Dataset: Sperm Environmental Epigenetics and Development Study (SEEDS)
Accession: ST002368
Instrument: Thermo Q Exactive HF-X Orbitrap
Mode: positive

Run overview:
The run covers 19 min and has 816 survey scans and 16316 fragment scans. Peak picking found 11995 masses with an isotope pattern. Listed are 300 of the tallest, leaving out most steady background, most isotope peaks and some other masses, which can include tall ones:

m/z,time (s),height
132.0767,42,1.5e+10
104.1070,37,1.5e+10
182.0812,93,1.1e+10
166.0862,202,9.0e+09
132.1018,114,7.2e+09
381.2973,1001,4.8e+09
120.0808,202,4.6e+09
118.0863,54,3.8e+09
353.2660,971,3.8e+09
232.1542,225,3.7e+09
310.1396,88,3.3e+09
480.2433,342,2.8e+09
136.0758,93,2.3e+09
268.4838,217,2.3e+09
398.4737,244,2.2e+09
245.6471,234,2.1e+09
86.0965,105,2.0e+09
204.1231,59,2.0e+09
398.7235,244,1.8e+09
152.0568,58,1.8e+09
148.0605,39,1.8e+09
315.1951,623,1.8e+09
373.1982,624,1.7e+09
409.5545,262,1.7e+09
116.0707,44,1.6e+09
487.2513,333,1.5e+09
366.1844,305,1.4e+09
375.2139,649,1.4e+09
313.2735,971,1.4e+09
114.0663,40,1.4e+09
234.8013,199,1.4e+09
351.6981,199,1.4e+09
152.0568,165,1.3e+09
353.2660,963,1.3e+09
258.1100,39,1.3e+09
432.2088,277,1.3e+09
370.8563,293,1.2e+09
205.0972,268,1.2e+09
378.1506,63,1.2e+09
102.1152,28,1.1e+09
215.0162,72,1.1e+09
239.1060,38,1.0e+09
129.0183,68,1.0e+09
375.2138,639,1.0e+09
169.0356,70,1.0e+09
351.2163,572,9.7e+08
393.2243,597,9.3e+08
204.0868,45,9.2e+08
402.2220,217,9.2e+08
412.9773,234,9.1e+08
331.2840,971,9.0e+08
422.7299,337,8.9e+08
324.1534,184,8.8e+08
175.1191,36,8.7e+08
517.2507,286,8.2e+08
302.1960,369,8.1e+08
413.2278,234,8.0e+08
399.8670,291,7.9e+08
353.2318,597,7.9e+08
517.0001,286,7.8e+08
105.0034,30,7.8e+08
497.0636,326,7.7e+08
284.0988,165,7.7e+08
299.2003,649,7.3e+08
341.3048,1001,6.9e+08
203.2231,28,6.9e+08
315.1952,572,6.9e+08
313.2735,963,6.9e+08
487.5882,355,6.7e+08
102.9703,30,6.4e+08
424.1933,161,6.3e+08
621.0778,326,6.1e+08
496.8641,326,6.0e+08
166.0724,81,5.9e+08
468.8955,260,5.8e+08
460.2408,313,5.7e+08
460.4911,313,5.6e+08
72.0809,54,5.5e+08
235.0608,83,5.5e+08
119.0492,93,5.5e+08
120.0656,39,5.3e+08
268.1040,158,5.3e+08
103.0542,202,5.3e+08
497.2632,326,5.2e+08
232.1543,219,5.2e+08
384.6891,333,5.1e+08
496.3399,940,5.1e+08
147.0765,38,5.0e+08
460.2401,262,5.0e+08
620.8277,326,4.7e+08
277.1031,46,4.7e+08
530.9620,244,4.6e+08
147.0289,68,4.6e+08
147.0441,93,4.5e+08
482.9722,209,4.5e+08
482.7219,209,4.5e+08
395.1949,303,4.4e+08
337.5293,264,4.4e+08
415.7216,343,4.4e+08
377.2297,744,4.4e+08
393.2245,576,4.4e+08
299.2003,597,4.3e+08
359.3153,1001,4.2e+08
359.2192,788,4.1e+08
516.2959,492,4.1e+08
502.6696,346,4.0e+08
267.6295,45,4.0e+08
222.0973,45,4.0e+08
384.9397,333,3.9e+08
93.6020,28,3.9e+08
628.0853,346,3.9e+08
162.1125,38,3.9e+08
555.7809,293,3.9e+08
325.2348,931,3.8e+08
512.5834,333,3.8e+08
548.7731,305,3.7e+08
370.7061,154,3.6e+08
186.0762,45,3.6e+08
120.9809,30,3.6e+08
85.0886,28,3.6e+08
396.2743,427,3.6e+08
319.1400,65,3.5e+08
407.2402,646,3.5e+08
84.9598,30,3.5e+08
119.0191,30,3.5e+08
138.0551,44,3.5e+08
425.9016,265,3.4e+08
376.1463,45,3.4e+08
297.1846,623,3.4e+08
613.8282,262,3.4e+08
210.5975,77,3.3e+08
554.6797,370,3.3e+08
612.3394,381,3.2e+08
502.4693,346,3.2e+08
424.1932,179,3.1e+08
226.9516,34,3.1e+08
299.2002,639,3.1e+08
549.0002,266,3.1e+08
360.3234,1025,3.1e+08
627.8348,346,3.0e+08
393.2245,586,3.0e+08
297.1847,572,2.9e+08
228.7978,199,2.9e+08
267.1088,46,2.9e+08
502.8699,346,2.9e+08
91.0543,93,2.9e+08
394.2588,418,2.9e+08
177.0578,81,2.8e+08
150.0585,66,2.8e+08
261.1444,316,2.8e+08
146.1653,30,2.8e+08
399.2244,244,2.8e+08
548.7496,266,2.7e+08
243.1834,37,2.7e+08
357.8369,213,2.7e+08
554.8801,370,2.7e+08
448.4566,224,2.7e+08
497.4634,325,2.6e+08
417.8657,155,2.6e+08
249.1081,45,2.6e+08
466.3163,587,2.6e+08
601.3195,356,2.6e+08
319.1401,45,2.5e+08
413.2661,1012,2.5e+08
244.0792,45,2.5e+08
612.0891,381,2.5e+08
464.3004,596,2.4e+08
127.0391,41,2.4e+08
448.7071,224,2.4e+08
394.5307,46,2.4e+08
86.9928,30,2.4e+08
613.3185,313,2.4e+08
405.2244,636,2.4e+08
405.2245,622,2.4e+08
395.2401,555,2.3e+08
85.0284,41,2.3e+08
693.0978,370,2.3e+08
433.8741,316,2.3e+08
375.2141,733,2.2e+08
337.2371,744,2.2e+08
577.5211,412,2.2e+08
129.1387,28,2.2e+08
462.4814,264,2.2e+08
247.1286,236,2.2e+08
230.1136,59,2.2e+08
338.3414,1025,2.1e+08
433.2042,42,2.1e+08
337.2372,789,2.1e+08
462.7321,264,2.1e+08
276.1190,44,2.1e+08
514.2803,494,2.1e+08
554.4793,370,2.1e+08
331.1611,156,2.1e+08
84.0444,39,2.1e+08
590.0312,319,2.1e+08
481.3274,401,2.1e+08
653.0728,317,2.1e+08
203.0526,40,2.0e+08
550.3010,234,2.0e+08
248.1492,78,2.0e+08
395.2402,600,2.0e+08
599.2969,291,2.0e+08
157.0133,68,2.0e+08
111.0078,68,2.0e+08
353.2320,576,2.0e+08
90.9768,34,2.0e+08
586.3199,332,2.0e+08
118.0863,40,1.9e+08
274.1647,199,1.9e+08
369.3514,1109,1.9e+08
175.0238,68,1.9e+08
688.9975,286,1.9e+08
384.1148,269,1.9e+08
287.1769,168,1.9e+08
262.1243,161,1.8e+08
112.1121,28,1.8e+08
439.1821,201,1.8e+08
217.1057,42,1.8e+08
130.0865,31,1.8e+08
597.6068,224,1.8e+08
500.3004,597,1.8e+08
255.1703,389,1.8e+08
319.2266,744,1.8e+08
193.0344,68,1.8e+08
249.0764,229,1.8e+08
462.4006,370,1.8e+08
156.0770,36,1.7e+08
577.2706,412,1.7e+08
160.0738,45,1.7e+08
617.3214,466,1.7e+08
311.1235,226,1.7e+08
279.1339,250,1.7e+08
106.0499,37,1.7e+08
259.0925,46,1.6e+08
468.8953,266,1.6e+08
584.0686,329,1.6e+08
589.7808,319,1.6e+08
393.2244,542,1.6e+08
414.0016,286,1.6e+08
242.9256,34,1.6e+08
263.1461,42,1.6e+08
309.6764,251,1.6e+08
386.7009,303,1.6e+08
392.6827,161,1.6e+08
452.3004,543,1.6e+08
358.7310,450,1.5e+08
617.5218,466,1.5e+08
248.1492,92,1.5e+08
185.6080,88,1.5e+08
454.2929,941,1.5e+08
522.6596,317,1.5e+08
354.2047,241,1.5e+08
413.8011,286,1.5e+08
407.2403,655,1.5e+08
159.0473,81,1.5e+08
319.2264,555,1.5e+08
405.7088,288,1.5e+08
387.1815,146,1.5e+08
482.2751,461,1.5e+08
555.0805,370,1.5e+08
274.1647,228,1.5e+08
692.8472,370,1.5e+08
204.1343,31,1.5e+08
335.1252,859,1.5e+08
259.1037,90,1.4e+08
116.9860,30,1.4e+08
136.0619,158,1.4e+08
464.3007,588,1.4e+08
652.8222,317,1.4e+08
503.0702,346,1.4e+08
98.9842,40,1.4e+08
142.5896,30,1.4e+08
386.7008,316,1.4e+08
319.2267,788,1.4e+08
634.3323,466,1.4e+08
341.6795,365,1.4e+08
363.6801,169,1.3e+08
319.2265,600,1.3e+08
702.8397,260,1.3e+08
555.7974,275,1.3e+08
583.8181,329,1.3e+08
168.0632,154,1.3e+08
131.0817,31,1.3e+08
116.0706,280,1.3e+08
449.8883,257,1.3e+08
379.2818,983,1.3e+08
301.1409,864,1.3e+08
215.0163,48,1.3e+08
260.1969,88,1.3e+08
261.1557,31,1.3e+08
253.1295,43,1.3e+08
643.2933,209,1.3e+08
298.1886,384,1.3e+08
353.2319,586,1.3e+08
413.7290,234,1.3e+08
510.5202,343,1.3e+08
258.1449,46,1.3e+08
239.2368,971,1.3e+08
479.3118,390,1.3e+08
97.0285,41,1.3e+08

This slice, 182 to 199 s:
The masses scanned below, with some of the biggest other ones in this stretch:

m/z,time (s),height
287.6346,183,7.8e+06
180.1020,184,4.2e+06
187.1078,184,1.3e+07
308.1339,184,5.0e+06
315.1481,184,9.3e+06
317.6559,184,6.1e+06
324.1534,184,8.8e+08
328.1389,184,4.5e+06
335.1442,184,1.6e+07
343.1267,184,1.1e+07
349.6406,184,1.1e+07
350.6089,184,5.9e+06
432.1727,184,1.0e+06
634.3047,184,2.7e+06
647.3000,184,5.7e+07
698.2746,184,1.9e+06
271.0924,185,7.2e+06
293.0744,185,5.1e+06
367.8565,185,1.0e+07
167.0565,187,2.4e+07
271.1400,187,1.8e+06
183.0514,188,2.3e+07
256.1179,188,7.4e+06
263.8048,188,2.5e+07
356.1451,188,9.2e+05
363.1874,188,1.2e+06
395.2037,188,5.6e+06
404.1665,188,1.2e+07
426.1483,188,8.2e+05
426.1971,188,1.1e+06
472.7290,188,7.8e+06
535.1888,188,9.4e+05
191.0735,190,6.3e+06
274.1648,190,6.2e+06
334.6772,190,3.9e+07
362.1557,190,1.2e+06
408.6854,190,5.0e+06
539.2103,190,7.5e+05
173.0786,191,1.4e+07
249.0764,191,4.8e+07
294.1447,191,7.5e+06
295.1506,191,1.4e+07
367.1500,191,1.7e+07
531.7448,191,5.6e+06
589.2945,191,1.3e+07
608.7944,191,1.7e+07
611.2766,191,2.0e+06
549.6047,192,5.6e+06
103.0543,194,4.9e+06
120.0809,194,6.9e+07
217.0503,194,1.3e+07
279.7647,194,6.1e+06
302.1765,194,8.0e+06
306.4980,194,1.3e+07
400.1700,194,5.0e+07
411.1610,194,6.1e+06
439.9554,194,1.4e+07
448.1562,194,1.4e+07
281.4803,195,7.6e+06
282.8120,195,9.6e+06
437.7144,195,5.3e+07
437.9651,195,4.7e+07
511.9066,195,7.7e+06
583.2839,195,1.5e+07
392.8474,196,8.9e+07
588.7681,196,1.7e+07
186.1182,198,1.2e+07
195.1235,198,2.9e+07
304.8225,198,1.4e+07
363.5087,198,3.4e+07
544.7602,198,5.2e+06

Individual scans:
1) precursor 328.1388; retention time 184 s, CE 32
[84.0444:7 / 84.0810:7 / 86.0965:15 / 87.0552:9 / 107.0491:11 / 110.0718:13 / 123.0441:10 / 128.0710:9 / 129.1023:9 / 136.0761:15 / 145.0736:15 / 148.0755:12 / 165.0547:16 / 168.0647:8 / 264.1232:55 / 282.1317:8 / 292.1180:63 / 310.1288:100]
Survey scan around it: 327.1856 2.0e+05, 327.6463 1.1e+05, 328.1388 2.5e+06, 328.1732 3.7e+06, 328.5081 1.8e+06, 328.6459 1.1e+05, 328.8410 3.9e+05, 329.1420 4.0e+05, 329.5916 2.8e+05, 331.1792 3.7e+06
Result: C15H22NO7+; most likely C15H21NO7 as [M+H]+. No structure assigned. Estimated probability 0.96.

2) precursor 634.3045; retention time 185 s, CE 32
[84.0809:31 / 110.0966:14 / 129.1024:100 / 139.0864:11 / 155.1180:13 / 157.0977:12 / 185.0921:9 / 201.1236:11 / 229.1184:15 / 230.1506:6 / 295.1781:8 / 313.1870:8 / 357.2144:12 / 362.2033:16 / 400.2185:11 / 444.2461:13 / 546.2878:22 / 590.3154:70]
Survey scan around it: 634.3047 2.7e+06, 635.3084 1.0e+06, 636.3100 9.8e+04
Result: Precursor loses CO2 to 590.3154. Fragments with one fitting formula: 157.0977 C7H13N2O2+, 155.1180 C8H15N2O+, 129.1024 C6H13N2O+, 110.0966 C7H12N+, 84.0809 C5H10N+. Often a marker: 84.0809 (lysine or pipecolate immonium); isomers are possible.

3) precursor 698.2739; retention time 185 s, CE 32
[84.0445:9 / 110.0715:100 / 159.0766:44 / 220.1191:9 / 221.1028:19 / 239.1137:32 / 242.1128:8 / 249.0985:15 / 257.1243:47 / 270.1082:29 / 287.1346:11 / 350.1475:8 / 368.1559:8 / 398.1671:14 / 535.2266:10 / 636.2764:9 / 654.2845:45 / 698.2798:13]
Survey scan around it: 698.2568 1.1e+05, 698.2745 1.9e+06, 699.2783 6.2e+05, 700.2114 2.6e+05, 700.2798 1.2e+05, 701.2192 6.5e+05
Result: Precursor loses CO2 to 654.2845. Fragments with one fitting formula: 159.0766 C6H11N2O3+, 110.0715 C5H8N3+, 84.0445 C4H6NO+. Often a marker: 110.0715 (histidine immonium); isomers are possible.

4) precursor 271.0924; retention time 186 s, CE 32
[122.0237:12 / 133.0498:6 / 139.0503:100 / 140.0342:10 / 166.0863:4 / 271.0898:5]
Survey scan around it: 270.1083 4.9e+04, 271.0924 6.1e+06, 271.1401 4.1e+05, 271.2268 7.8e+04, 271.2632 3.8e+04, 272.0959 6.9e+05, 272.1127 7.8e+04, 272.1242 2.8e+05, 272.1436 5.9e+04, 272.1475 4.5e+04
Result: Assigned product ions: 139.0503 C6H7N2O2+, 133.0498 C5H9O4+, 122.0237 C6H4NO2+. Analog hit: 5-Methyluridine | Cc1cn(C2OC(CO)C(O)C2O)c(=O)[nH]c1=O | [M+H]+ | delta +12.0000 | +C. Ion C11H15N2O6+, neutral C11H14N2O6. Treat the relationship as a lead only.

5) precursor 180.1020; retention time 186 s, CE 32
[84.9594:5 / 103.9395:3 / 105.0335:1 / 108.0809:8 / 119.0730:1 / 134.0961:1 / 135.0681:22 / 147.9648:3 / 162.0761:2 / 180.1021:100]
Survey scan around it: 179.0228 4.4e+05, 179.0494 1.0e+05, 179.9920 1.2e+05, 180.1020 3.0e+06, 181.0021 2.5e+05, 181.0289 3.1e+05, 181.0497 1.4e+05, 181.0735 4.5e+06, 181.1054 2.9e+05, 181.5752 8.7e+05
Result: Fragments: 134.0961 C9H12N+, 108.0809 C7H10N+, 105.0335 C7H5O+. The ion is C10H14NO2+. Estimated probability 1.00.

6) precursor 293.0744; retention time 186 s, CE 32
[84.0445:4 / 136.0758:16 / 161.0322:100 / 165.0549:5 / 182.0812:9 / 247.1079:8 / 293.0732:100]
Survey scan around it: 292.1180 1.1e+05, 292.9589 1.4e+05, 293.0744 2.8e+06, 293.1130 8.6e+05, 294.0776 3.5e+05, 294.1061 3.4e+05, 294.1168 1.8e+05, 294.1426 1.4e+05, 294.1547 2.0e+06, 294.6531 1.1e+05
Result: Elutes with scan 4, and the two masses fit one molecule, C11H14N2O6, as [M+H]+ there and [M+Na]+ here. So this ion is probably C11H14N2NaO6+.

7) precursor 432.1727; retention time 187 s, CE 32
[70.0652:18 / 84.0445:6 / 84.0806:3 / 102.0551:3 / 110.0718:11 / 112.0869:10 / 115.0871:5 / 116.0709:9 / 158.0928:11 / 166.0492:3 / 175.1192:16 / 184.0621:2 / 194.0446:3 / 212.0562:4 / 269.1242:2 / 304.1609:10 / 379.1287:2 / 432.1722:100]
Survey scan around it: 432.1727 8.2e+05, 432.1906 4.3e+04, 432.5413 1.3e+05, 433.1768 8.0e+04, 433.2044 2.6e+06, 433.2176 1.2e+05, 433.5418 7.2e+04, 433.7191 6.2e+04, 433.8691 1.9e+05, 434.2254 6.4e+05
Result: Peaks explained: 175.1192 C6H15N4O2+, 158.0928 C6H12N3O2+, 110.0718 C5H8N3+, 70.0652 C4H8N+. C16H26N5O9+; most likely C16H25N5O9 as [M+H]+. No structure assigned. Estimated probability 0.98.

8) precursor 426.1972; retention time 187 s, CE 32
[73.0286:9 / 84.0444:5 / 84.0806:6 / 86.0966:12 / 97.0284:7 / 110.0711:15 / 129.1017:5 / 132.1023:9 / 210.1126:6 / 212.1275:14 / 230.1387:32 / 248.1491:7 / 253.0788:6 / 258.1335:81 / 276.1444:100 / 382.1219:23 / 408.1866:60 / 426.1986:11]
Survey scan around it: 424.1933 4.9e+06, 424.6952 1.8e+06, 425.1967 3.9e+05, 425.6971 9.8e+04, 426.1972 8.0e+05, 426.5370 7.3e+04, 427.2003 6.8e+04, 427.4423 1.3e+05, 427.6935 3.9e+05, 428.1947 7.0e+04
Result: Peaks explained: 276.1444 C12H22NO6+, 258.1335 C12H20NO5+. C17H32NO11+; most likely C17H31NO11 as [M+H]+. No structure assigned. Estimated probability 0.97.

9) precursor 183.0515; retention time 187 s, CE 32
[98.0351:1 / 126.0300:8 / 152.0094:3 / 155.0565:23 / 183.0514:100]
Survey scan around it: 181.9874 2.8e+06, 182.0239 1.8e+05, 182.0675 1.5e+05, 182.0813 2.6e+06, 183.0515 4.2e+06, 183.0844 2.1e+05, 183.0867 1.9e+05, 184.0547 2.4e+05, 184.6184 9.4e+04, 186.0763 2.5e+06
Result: Fragments: 155.0565 C5H7N4O2+, 126.0300 C4H4N3O2+, 98.0351 C3H4N3O+. C6H7N4O3+; most likely C6H6N4O3 as [M+H]+. No structure assigned. Estimated probability 0.99. Likely class: Imidazopyrimidines.
Ranked candidates for C6H6N4O3 [M+H]+:
- 1-methyluric acid, Cn1c(=O)[nH]c2[nH]c(=O)[nH]c2c1=O 37%
- 3-methyl-4,9-dihydropurine-2,6,8-trione, CN1C(=O)NC(=O)C2=NC(=O)NC21 28%
- CN1C(=O)NC(=N)C(=NC=O)C1=O 17%
- 2-methoxy-7,9-dihydro-1H-purine-6,8-dione, COc1nc2[nH]c(=O)[nH]c2c(=O)[nH]1 8%
- other 10%

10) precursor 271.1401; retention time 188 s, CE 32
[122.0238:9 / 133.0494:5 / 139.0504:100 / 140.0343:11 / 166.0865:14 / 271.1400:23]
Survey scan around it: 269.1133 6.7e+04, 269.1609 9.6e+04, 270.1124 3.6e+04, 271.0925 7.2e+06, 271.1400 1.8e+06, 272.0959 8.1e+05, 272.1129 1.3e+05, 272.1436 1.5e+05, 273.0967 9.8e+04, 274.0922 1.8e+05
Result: Fragment formulas: 166.0865 C9H12NO2+, 140.0343 C6H6NO3+, 139.0504 C6H7N2O2+, 122.0238 C6H4NO2+. The ion is C11H19N4O4+. Estimated probability 0.98.

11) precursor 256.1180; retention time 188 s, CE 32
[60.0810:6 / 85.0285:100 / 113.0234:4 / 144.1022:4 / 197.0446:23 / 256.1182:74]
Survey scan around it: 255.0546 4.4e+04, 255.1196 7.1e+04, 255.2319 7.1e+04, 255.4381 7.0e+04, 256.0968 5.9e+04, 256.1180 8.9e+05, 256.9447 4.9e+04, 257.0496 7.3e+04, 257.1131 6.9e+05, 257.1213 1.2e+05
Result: Fragments: 197.0446 C9H9O5+, 144.1022 C7H14NO2+, 113.0234 C5H5O3+, 85.0285 C4H5O2+, 60.0810 C3H10N+. The ion is C12H18NO5+. Estimated probability 0.99.

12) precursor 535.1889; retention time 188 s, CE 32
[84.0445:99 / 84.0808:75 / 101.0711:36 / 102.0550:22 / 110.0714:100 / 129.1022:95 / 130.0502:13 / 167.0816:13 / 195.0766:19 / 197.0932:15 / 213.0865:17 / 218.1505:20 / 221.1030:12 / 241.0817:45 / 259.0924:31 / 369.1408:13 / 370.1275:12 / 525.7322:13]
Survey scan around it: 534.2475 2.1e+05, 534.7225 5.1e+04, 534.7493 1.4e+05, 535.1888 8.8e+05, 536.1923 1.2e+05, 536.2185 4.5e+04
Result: Fragments with one fitting formula: 129.1022 C6H13N2O+, 110.0714 C5H8N3+, 101.0711 C4H9N2O+, 84.0808 C5H10N+, 84.0445 C4H6NO+. Often a marker: 110.0714 (histidine immonium), 84.0808 (lysine or pipecolate immonium), 84.0445 (glutamate or glutamine fragment); isomers are possible.

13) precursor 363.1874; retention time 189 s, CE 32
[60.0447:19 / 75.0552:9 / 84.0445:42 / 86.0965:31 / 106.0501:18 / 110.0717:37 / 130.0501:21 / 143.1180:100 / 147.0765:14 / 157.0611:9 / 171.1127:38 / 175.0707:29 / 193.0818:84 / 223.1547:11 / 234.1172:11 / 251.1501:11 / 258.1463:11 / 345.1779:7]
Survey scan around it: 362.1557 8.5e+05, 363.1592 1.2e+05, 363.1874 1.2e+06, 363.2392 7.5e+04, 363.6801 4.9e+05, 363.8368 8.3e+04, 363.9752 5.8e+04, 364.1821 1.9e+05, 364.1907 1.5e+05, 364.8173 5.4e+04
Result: Peaks explained: 193.0818 C6H13N2O5+, 143.1180 C7H15N2O+. C14H27N4O7+; most likely C14H26N4O7 as [M+H]+. No structure assigned. Estimated probability 0.98.
Ranked candidates for C14H26N4O7 [M+H]+:
- CCC(C)C(NC(=O)CN)C(=O)NC(CO)C(=O)NC(CO)C(=O)O (in silico) 7%
- CC(C)CC(NC(=O)CN)C(=O)NC(CO)C(=O)NC(CO)C(=O)O (in silico) 4%
- other 89%

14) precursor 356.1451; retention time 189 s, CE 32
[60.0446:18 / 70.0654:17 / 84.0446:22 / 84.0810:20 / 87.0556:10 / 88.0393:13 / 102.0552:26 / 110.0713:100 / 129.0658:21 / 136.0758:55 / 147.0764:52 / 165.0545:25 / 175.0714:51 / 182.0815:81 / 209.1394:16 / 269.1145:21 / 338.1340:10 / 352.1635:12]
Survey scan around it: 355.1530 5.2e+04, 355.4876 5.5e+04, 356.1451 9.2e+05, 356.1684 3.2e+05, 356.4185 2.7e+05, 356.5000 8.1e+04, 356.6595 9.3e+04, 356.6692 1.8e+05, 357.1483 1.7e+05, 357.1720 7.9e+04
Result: Fragment formulas: 182.0815 C9H12NO3+, 136.0758 C8H10NO+, 110.0713 C5H8N3+. [M+H]+ of C15H21N3O7; a weak lead is Ser-Ser-Tyr, NC(CO)C(=O)NC(CO)C(=O)NC(Cc1ccc(O)cc1)C(=O)O or something close to it. Estimated probability 0.65. The spectrum may be mixed.

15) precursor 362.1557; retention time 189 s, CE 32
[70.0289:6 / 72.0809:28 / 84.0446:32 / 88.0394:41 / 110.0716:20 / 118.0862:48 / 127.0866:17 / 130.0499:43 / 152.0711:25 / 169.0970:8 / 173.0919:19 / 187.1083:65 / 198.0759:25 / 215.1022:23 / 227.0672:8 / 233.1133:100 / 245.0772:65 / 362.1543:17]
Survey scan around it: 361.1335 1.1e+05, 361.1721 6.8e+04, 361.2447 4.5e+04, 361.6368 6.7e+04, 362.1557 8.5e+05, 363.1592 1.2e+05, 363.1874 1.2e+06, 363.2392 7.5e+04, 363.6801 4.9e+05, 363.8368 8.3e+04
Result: Assigned ions: 245.0772 C9H13N2O6+, 233.1133 C9H17N2O5+, 187.1083 C8H15N2O3+, 118.0862 C5H12NO2+. C14H24N3O8+; most likely C14H23N3O8 as [M+H]+. No structure assigned. Estimated probability 1.00.
Ranked candidates for C14H23N3O8 [M+H]+:
- CC(C)C(NC(=O)C(CC(=O)O)NC(=O)CCC(N)C(=O)O)C(=O)O (in silico) 11%
- other 89%

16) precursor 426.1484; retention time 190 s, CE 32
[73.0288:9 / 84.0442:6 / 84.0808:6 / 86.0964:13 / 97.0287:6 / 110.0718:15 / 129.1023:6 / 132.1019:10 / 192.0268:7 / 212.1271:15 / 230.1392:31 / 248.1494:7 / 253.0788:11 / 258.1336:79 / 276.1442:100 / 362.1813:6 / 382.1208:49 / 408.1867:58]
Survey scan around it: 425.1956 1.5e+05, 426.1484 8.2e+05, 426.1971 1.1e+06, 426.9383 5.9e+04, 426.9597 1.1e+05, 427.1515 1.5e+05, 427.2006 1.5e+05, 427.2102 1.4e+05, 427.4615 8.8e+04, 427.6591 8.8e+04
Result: C16H25N3NaO9+; most likely C16H25N3O9 as [M+Na]+. No structure assigned. Another ion of the same compound would help confirm this. Estimated probability 0.72. The spectrum may be mixed.

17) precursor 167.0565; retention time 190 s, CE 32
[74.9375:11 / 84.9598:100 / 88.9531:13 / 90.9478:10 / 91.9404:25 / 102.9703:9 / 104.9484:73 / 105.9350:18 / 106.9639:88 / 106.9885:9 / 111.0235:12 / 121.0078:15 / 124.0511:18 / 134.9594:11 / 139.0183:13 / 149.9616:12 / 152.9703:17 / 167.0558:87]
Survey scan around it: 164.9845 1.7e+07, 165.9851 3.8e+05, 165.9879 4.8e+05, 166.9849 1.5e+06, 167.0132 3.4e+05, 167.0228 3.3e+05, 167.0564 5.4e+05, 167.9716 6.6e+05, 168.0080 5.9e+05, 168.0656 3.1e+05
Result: Likely inorganic or metal-containing ion. Estimated probability 0.80. The spectrum may be mixed.

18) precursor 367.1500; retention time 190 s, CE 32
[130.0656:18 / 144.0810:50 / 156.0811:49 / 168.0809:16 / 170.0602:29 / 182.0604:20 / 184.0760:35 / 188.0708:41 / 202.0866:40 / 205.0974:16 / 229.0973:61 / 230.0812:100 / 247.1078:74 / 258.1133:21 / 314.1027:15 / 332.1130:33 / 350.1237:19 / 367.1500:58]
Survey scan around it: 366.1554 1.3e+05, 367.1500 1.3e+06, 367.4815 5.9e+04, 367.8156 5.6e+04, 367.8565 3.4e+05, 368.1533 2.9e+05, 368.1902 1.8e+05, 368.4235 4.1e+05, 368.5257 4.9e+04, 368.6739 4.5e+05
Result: Tentative formulas, best first: C17H23N2O7+, score 0.93. Top candidate: [M+H]+ of C17H22N2O7. If C17H23N2O7+: assigned product ions: 247.1078 C13H15N2O3+, 230.0812 C13H12NO3+, 229.0973 C13H13N2O2+, 144.0810 C10H10N+. Precursor loses NH3 to 350.1237, H2O + NH3 to 332.1130, C6H10O5 to 205.0974.

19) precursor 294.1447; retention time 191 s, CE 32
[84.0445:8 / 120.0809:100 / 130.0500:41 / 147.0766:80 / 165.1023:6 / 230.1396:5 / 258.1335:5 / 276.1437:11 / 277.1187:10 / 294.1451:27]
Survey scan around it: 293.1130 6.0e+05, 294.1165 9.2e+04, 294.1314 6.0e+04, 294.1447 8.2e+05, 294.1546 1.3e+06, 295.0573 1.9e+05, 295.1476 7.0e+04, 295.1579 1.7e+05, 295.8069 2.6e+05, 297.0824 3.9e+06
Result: The precursor loses H3N (ammonia) to 277.1187, C5H7NO3 (pyroglutamic acid) to 165.1023. Diagnostic: 120.0809 phenylalanine immonium. Formula C14H19N3O4, ion [M+H]+. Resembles Phe-Gln (NC(=O)CCC(NC(=O)C(N)Cc1ccccc1)C(=O)O) but not peak for peak; possibly an isomer.

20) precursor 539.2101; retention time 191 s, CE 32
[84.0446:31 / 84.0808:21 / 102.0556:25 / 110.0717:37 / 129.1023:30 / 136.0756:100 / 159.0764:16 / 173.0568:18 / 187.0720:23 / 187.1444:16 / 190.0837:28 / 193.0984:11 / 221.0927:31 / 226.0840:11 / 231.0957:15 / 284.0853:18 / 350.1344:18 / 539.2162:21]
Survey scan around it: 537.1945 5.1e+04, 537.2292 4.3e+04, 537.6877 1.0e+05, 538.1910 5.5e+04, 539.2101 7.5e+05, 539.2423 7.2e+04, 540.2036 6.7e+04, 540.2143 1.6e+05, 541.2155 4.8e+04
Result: Fragment formulas: 221.0927 C11H13N2O3+, 136.0756 C8H10NO+, 129.1023 C6H13N2O+, 110.0717 C5H8N3+, 102.0556 C4H8NO2+, 84.0446 C4H6NO+. C22H31N6O10+; most likely C22H30N6O10 as [M+H]+. No structure assigned. Estimated probability 0.96.
Ranked candidates for C22H30N6O10 [M+H]+:
- NC(=O)CC(NC(=O)C(CCC(=O)O)NC(=O)CNC(=O)C(N)Cc1ccc(O)cc1)C(=O)NCC(=O)O (in silico) 19%
- other 81%

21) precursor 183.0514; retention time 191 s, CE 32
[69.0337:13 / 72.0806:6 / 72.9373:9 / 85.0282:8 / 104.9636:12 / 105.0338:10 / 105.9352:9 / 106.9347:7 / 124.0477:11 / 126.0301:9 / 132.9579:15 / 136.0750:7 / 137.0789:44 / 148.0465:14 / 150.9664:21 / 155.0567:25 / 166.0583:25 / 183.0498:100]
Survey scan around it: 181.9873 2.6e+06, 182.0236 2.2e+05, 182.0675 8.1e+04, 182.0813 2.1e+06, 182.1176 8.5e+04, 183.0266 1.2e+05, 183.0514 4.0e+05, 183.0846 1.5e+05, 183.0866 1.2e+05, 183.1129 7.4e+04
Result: Precursor loses CO to 155.0567. Fragments with one fitting formula: 72.0806 C4H10N+. The spectrum may be mixed.

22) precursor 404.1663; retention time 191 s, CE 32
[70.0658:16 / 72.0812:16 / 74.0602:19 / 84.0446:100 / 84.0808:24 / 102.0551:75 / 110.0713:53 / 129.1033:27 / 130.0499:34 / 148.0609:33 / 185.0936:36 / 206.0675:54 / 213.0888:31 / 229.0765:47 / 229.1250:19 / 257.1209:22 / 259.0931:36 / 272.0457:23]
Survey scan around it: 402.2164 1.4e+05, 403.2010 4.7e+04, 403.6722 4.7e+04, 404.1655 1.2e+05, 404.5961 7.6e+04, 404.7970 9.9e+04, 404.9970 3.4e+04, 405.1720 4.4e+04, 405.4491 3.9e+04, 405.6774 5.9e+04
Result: Appears at about the same time as scan 16, and the two masses fit one molecule, C16H25N3O9, as [M+Na]+ there and [M+H]+ here. So this ion is probably C16H26N3O9+.

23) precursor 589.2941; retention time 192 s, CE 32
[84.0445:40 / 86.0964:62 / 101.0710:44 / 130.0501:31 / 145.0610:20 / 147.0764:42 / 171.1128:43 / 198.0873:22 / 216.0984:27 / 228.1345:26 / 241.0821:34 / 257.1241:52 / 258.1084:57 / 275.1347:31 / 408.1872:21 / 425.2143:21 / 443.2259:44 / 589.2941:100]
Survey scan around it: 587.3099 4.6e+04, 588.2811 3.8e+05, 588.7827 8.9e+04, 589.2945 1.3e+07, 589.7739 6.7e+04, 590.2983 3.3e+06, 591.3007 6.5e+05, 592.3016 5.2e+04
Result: Peaks explained: 443.2259 C18H31N6O7+, 258.1084 C10H16N3O5+, 171.1128 C8H15N2O2+, 147.0764 C5H11N2O3+, 101.0710 C4H9N2O+, 86.0964 C5H12N+. C23H41N8O10+; most likely C23H40N8O10 as [M+H]+. No structure assigned. Estimated probability 0.99.

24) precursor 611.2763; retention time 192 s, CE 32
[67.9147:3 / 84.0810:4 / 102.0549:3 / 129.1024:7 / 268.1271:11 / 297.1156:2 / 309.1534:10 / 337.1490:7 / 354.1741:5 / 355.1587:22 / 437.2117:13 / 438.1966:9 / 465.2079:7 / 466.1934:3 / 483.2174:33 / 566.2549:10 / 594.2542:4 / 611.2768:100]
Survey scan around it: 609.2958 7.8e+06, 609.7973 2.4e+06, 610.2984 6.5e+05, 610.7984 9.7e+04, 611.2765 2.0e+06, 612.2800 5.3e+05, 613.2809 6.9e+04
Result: Elutes with scan 23, and together they fit one molecule, C23H40N8O10, as [M+H]+ there and [M+Na]+ here. The ion is then C23H40N8NaO10+.

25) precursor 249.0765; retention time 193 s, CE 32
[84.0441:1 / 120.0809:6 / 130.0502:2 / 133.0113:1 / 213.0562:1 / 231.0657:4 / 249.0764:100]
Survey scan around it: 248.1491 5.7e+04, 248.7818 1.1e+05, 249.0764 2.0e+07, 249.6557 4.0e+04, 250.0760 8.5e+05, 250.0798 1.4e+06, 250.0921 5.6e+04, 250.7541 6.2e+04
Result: Precursor loses H2O to 231.0657, 2 H2O to 213.0562. Fragments with one fitting formula: 130.0502 C5H8NO3+, 84.0441 C4H6NO+.

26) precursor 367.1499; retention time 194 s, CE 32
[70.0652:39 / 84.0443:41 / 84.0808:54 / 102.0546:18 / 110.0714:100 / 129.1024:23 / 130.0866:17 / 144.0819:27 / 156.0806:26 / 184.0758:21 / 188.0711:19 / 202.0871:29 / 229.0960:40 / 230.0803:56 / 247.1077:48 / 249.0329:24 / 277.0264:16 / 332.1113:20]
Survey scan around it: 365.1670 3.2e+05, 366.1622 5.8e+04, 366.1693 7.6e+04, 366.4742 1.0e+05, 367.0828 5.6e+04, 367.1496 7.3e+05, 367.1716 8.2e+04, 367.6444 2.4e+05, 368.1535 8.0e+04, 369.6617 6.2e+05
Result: The ion is C17H23N2O7+. A better scan would help confirm this. Estimated probability 0.96.

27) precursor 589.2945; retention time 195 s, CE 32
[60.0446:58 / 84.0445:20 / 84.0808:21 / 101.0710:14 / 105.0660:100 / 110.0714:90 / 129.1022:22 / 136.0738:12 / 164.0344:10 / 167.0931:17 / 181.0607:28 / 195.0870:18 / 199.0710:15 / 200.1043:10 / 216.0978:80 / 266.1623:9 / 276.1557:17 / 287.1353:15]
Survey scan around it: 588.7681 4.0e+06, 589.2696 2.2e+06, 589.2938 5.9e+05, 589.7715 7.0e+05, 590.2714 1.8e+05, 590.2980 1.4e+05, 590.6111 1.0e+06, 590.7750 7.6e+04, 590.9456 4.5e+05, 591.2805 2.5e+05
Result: C23H41N8O10+; most likely C23H40N8O10 as [M+H]+. No structure assigned. A better scan would help confirm this. Estimated probability 0.90. The spectrum may be mixed.

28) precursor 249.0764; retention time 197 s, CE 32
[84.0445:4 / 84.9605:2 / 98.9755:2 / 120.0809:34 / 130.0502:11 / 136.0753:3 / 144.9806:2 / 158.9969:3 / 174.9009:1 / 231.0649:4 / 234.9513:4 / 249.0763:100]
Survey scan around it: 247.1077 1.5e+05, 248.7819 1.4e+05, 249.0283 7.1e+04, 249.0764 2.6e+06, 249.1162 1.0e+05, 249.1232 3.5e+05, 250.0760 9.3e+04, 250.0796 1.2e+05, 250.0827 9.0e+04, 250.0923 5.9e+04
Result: Precursor loses H2O to 231.0649. Fragments with one fitting formula: 130.0502 C5H8NO3+, 84.0445 C4H6NO+.

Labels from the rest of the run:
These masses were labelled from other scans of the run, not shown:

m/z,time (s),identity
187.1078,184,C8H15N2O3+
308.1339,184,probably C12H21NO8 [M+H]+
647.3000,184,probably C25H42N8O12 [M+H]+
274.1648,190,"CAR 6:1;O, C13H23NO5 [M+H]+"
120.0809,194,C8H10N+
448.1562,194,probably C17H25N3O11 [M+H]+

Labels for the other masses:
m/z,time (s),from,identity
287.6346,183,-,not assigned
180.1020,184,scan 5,C10H14NO2+
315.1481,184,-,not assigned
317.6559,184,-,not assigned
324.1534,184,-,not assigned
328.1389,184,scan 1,probably C15H21NO7 [M+H]+
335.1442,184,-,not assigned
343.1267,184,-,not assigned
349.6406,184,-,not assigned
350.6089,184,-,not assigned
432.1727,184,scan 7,probably C16H25N5O9 [M+H]+
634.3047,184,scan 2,not assigned
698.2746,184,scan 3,not assigned
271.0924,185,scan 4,probably C11H14N2O6 [M+H]+
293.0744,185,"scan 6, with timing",probably [M+Na]+ of the molecule that gives 271.0924 (C11H14N2O6)
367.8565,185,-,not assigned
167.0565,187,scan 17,probably an inorganic or metal-containing ion
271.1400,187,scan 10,C11H19N4O4+
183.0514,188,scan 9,probably C6H6N4O3 [M+H]+
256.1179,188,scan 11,C12H18NO5+
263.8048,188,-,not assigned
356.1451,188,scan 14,"tentatively Ser-Ser-Tyr or an isomer, C15H21N3O7 [M+H]+ (the spectrum may be mixed)"
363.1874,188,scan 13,probably C14H26N4O7 [M+H]+
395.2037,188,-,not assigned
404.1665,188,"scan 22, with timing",probably [M+H]+ of the molecule that gives 426.1483 (C16H25N3O9)
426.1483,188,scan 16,probably C16H25N3O9 [M+Na]+ (the spectrum may be mixed)
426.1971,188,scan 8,probably C17H31NO11 [M+H]+
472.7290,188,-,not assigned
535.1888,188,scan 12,not assigned
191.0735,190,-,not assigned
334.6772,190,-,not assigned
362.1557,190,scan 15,probably C14H23N3O8 [M+H]+
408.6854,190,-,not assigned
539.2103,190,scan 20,probably C22H30N6O10 [M+H]+
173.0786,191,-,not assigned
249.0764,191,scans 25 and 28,not assigned
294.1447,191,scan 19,"tentatively Phe-Gln or an isomer, C14H19N3O4 [M+H]+"
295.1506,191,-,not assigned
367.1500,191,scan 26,probably C17H23N2O7+
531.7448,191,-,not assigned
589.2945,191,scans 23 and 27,probably C23H40N8O10 [M+H]+
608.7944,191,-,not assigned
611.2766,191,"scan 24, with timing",probably [M+Na]+ of the molecule that gives 589.2945 (C23H40N8O10)
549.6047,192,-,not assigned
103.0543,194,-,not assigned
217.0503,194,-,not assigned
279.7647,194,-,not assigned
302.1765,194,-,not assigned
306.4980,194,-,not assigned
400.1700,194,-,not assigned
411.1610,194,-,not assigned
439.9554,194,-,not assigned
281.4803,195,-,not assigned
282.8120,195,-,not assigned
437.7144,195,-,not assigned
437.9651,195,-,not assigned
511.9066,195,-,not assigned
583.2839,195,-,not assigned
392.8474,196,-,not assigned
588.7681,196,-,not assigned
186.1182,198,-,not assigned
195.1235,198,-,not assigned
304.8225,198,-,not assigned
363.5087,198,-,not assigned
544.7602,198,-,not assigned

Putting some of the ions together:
- At 185 s, 2 masses probably come from one molecule, C11H14N2O6: 271.0924 [M+H]+ and 293.0744 [M+Na]+.
- At 188 s, 2 masses probably come from one molecule, C16H25N3O9: 426.1483 [M+Na]+ and 404.1665 [M+H]+.
- At 191 s, 2 masses probably come from one molecule, C23H40N8O10: 589.2945 [M+H]+ and 611.2766 [M+Na]+.